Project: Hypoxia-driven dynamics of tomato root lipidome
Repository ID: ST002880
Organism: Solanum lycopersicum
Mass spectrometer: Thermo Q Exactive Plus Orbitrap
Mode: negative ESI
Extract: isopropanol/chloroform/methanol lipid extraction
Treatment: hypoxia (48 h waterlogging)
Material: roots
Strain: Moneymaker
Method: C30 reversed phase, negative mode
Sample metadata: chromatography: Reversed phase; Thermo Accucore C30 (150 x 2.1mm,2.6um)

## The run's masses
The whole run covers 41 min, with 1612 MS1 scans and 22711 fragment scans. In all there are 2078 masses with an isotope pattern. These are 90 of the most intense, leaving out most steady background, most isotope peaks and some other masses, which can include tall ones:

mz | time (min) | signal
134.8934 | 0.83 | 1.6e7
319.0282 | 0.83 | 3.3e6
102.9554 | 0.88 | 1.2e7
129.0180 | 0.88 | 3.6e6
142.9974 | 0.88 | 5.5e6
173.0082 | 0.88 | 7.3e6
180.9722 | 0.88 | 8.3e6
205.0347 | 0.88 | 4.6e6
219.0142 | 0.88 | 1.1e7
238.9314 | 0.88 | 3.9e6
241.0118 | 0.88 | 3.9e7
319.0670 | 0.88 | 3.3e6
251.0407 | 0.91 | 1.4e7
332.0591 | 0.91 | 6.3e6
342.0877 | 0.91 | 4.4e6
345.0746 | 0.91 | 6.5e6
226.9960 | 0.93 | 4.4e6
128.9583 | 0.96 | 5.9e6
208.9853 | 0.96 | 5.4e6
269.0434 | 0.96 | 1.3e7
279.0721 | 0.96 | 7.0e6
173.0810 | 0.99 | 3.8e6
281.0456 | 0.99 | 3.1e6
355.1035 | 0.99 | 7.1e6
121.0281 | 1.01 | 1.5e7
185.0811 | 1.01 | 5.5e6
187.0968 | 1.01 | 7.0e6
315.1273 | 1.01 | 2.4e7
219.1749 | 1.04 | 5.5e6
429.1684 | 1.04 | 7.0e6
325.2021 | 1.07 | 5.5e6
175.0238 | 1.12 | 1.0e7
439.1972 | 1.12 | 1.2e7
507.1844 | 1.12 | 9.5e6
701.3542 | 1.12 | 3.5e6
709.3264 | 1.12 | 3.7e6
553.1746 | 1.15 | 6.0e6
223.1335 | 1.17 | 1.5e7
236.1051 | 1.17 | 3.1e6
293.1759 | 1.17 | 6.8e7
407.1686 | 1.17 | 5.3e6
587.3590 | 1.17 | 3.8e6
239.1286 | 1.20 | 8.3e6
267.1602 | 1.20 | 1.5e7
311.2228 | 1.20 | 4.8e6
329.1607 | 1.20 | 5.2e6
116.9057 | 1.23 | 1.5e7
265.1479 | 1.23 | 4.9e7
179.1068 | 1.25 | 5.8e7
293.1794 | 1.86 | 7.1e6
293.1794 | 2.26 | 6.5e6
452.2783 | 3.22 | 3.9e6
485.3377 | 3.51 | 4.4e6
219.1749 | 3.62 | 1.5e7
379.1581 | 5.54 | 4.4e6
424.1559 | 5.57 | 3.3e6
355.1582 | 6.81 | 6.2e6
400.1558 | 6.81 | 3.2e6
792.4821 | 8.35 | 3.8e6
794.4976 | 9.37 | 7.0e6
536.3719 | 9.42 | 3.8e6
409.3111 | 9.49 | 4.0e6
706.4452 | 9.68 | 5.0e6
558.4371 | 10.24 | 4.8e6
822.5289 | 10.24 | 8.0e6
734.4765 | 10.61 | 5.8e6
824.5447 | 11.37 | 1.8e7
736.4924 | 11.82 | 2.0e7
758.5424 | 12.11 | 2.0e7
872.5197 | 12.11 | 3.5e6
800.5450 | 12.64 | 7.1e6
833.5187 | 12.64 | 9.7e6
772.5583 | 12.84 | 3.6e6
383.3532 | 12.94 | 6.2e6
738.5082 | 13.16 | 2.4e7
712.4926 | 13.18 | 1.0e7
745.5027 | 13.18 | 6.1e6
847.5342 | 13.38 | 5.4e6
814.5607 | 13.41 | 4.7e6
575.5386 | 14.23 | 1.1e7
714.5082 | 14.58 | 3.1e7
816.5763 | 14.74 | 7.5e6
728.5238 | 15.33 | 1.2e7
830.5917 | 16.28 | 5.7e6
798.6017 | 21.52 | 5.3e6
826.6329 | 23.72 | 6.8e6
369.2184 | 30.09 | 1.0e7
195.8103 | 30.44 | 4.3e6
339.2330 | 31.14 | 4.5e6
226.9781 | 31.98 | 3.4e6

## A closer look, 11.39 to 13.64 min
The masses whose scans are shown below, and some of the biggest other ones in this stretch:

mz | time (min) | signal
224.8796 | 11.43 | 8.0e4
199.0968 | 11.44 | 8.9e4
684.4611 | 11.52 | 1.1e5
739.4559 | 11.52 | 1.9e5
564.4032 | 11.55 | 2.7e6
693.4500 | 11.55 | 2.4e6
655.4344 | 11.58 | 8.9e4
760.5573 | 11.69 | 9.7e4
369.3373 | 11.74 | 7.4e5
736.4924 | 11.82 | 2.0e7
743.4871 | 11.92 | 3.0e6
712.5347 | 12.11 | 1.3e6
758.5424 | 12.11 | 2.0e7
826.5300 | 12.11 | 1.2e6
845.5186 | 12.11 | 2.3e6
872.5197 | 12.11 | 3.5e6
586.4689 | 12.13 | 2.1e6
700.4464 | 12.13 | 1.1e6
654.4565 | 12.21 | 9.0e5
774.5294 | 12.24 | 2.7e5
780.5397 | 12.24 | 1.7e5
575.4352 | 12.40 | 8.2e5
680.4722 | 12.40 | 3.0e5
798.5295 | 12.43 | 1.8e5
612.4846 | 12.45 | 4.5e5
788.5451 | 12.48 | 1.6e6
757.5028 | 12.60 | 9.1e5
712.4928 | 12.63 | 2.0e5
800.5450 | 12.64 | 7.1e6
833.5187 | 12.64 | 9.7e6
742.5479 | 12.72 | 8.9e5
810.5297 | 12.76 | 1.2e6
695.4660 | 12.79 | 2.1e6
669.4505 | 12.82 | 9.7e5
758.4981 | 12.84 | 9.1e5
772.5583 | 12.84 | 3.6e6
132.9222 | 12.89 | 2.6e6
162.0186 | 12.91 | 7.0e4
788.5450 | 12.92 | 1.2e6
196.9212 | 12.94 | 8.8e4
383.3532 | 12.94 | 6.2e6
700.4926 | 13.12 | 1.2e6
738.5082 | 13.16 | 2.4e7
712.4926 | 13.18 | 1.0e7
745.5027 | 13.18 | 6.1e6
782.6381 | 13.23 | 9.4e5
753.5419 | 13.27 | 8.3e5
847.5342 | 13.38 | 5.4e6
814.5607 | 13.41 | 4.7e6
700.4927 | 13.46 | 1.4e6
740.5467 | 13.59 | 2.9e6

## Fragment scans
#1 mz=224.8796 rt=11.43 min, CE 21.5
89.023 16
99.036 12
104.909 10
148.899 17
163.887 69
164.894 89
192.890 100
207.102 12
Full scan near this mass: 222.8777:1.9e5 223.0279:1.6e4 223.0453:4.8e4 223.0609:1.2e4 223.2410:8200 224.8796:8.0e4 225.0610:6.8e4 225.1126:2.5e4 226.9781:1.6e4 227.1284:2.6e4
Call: Likely inorganic or metal-containing ion. (p = 0.80) The spectrum may be mixed.

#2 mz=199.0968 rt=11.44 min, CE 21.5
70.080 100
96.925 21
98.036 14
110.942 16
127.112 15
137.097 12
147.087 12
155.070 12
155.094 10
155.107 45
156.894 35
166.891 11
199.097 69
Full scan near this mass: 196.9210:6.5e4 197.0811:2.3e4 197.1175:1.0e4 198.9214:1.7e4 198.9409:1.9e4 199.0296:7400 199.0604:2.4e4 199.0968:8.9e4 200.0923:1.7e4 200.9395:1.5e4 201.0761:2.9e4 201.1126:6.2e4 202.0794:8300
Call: Losses from the precursor: CO2 to 155.107. Formula: undetermined. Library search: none.

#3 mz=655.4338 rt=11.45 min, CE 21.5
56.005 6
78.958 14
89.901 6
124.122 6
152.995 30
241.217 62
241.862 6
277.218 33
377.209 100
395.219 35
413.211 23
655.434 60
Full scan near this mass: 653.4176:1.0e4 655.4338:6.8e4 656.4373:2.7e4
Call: PA 15:0_18:3, C36H65O8P, [M-H]-; phosphatidic acid by its class-specific fragments. Chain lengths come from the fragments; sn-positions and double-bond positions are open.
Annotated peaks: 655.434: C36H64O8P- precursor; 413.211: C21H34O6P-; 395.219: C18H36O7P-; 377.209: C18H34O6P-; 277.218: C18H29O2-; 241.217: C15H29O2-; 152.995: C3H6O5P-

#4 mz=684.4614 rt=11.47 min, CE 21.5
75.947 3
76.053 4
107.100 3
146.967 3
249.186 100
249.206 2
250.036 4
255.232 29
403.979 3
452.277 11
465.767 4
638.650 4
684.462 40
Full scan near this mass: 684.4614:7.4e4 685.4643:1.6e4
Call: Ion C37H67NO8P-, likely [M-H]- of C37H68NO8P; structure open. (p = 0.97). Likely class: Glycerophospholipids.
Annotated peaks: 684.462: C37H67NO8P- precursor; 452.277: C21H43NO7P-; 255.232: C16H31O2-; 249.186: C16H25O2-

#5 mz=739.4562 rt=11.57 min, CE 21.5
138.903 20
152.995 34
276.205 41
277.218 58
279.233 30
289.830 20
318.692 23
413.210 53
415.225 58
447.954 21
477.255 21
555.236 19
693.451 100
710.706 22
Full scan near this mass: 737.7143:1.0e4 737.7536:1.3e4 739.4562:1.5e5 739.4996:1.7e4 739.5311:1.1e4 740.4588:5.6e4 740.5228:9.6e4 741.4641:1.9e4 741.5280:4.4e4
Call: Ion formula C40H68O10P-; adduct and structure open. (p = 0.99). Likely class: Glycerophospholipids.
Annotated peaks: 693.451: C39H66O8P- (CH2O2 lost); 555.236: C27H40O10P- (C13H28 lost); 415.225: C21H36O6P-; 413.210: C21H34O6P-; 279.233: C18H31O2-; 277.218: C18H29O2-

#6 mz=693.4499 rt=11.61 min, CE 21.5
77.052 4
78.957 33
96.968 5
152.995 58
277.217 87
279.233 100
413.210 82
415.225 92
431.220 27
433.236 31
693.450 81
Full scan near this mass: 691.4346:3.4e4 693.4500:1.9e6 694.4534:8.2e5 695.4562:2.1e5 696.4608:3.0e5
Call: The fragments point to phosphatidic acid: PA 18:2_18:3, C39H67O8P, [M-H]-. Double-bond positions are not determined.
Annotated peaks: 693.450: C39H66O8P- precursor; 433.236: C21H38O7P-; 431.220: C21H36O7P-; 415.225: C21H36O6P-; 413.210: C21H34O6P-; 279.233: C18H31O2-; 277.217: C18H29O2-

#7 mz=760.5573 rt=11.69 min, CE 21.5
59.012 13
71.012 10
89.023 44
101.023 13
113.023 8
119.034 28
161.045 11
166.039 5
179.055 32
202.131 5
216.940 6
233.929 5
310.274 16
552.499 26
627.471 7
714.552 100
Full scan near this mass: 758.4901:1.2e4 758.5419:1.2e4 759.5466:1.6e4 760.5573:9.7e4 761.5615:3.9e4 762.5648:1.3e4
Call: Ion formula C41H78NO11-; adduct and structure open. (p = 0.97).
Annotated peaks: 714.552: C40H76NO9- (CH2O2 lost); 552.499: C34H66NO4-; 310.274: C19H36NO2-; 179.055: C6H11O6-; 161.045: C6H9O5-

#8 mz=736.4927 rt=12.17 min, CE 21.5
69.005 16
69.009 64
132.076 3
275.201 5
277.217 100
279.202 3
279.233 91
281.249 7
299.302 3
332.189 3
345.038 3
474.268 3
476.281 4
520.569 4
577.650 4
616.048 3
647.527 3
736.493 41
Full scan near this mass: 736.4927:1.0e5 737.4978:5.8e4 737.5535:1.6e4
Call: Ion C41H71NO8P-, likely [M-H]- of C41H72NO8P; structure open. (p = 1.00). Likely class: Glycerophospholipids.
Annotated peaks: 736.493: C41H71NO8P- precursor; 281.249: C18H33O2-; 279.233: C18H31O2-; 277.217: C18H29O2-; 275.201: C18H27O2-

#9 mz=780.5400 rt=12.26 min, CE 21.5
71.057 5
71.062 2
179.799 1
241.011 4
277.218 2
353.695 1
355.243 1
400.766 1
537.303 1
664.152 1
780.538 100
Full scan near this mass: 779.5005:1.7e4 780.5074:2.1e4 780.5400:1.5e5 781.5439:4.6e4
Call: Ion formula probably C40H79NO11P-.

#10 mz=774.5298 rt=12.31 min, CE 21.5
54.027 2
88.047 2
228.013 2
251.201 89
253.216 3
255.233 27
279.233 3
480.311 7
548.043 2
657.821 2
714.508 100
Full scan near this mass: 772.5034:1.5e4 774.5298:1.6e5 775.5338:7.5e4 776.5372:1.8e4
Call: PC 16:0_16:2, C40H76NO8P, [M+HCOO]-; phosphatidylcholine by its class-specific fragments.
Annotated peaks: 714.508: C39H73NO8P- (C2H4O2 lost); 255.233: C16H31O2-; 251.201: C16H27O2-

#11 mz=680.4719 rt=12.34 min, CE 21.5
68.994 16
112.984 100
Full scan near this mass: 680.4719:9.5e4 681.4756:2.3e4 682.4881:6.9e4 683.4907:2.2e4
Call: Ion formula probably C36H67NNaO9-. Another ion of the same compound would help confirm this.

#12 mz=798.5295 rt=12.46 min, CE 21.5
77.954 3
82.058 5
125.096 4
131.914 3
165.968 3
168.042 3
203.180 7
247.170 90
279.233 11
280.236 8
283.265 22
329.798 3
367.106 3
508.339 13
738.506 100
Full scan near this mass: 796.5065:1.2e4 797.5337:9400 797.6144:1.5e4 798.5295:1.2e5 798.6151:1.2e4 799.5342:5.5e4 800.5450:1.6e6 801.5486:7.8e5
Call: Fragments are those of a phosphatidylcholine. Mass fits PC 16:4_18:0, C42H76NO8P, as [M+HCOO]-.
Annotated peaks: 738.506: C41H73NO8P- (C2H4O2 lost); 508.339: C29H48O7-•; 279.233: C18H31O2-; 247.170: C16H23O2-; 203.180: C15H23-

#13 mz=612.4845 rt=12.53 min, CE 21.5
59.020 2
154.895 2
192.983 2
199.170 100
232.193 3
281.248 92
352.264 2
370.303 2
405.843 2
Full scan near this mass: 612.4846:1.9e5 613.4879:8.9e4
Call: Ion formula probably C35H66NO7-. (p = 0.51).
Annotated peaks: 281.248: C18H33O2-; 199.170: C12H23O2-

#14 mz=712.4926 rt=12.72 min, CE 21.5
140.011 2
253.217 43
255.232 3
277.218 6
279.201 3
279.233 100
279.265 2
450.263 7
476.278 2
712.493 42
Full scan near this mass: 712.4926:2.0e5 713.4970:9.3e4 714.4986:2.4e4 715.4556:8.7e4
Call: Level 3: PE 16:1_18:2 | C39H72NO8P | [M-H]-. Double-bond positions are not determined.
Annotated peaks: 712.493: C39H71NO8P- precursor; 450.263: C21H41NO7P-; 279.233: C18H31O2-; 277.218: C18H29O2-; 253.217: C16H29O2-

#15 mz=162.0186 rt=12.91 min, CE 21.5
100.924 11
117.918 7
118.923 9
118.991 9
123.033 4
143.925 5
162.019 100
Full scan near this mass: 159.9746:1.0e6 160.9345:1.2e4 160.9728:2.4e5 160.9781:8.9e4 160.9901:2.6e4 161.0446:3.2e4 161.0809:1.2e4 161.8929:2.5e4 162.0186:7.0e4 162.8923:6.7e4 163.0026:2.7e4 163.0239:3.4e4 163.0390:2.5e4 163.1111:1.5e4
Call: Likely inorganic or metal-containing ion. (p = 0.80)

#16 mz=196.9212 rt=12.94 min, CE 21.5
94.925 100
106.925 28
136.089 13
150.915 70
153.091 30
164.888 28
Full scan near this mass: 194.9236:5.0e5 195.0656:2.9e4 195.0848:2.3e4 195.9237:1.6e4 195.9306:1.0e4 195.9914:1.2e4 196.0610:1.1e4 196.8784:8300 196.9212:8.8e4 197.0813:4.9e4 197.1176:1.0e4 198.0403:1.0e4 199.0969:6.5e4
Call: Likely inorganic or metal-containing ion. (p = 0.80)

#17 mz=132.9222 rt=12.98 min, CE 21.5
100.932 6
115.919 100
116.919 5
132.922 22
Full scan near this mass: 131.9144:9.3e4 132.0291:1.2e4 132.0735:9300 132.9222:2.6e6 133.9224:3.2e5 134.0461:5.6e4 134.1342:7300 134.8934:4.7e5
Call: Likely inorganic or metal-containing ion. This scan alone may not settle the call. (p = 0.78)

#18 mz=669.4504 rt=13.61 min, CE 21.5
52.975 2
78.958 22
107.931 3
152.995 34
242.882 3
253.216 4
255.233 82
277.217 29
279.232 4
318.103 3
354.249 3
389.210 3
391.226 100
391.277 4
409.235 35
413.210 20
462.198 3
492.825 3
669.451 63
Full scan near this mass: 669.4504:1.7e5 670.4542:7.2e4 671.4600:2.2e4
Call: Level 3: PA 16:0_18:3 | C37H67O8P | [M-H]-.
Annotated peaks: 669.451: C37H66O8P- precursor; 413.210: C21H34O6P-; 409.235: C19H38O7P-; 391.226: C19H36O6P-; 279.232: C18H31O2-; 277.217: C18H29O2-; 255.233: C16H31O2-; 152.995: C3H6O5P-

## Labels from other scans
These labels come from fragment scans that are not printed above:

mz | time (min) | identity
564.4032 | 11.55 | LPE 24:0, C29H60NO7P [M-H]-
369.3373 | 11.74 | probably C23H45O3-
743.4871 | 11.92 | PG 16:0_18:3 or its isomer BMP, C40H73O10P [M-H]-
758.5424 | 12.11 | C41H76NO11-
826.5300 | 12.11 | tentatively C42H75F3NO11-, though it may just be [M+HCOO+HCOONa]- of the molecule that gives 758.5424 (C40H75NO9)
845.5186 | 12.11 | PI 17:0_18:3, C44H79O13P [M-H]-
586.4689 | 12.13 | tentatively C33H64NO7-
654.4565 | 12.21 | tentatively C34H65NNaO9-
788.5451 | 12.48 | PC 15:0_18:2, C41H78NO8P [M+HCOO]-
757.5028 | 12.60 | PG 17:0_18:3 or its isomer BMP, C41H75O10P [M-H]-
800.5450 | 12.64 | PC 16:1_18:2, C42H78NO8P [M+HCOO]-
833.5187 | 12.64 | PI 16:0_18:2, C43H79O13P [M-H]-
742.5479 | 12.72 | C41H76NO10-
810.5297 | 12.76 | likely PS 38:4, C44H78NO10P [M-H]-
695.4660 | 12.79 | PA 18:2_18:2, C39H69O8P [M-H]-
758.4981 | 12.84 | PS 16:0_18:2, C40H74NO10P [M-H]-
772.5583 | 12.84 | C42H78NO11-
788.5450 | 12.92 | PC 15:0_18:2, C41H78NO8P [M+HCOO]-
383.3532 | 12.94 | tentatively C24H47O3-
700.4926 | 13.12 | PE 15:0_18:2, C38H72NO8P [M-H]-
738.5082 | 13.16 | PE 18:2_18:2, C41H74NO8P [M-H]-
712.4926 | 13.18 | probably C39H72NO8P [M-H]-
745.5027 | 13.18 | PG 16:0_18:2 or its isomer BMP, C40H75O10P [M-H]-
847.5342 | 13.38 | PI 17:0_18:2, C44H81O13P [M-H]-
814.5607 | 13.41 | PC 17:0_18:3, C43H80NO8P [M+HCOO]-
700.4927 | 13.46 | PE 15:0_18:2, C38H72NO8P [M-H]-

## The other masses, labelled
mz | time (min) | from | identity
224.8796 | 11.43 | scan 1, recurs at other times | probably an inorganic or metal-containing ion (perhaps background, or a peak's tail)
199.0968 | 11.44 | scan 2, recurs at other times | unlabelled (perhaps background, or a peak's tail)
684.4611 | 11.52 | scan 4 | probably C37H68NO8P [M-H]-
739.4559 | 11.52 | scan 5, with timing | probably [M+HCOO]- of the molecule that gives 693.4500 (PA 18:2_18:3)
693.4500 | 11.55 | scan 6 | PA 18:2_18:3, C39H67O8P [M-H]-
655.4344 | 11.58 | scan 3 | PA 15:0_18:3, C36H65O8P [M-H]-
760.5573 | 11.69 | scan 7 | C41H78NO11-
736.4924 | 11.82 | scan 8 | probably C41H72NO8P [M-H]-
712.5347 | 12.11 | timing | probably [M-H]- of the molecule that gives 758.5424 (C40H75NO9)
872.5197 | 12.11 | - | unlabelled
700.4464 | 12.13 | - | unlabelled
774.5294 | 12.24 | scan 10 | PC 16:0_16:2, C40H76NO8P [M+HCOO]-
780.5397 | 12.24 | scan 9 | tentatively C40H79NO11P-
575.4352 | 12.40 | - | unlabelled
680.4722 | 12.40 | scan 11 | tentatively C36H67NNaO9-
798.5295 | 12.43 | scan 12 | PC 16:4_18:0, C42H76NO8P [M+HCOO]-
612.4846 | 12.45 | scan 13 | tentatively C35H66NO7-
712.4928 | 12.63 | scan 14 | PE 16:1_18:2, C39H72NO8P [M-H]-
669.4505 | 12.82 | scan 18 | PA 16:0_18:3, C37H67O8P [M-H]-
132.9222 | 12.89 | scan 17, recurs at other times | probably an inorganic or metal-containing ion (perhaps background, or a peak's tail)
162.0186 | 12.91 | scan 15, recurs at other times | probably an inorganic or metal-containing ion (perhaps background, or a peak's tail)
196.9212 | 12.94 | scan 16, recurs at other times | probably an inorganic or metal-containing ion (perhaps background, or a peak's tail)
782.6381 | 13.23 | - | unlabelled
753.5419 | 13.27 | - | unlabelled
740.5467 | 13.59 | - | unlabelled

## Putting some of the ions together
- At 11.55 min, 2 masses probably come from one molecule, PA 18:2_18:3 (C39H67O8P): 693.4500 [M-H]- and 739.4559 [M+HCOO]-.
- At 12.11 min, 2 masses probably come from one molecule, C40H75NO9: 758.5424 [M+HCOO]- and 712.5347 [M-H]-.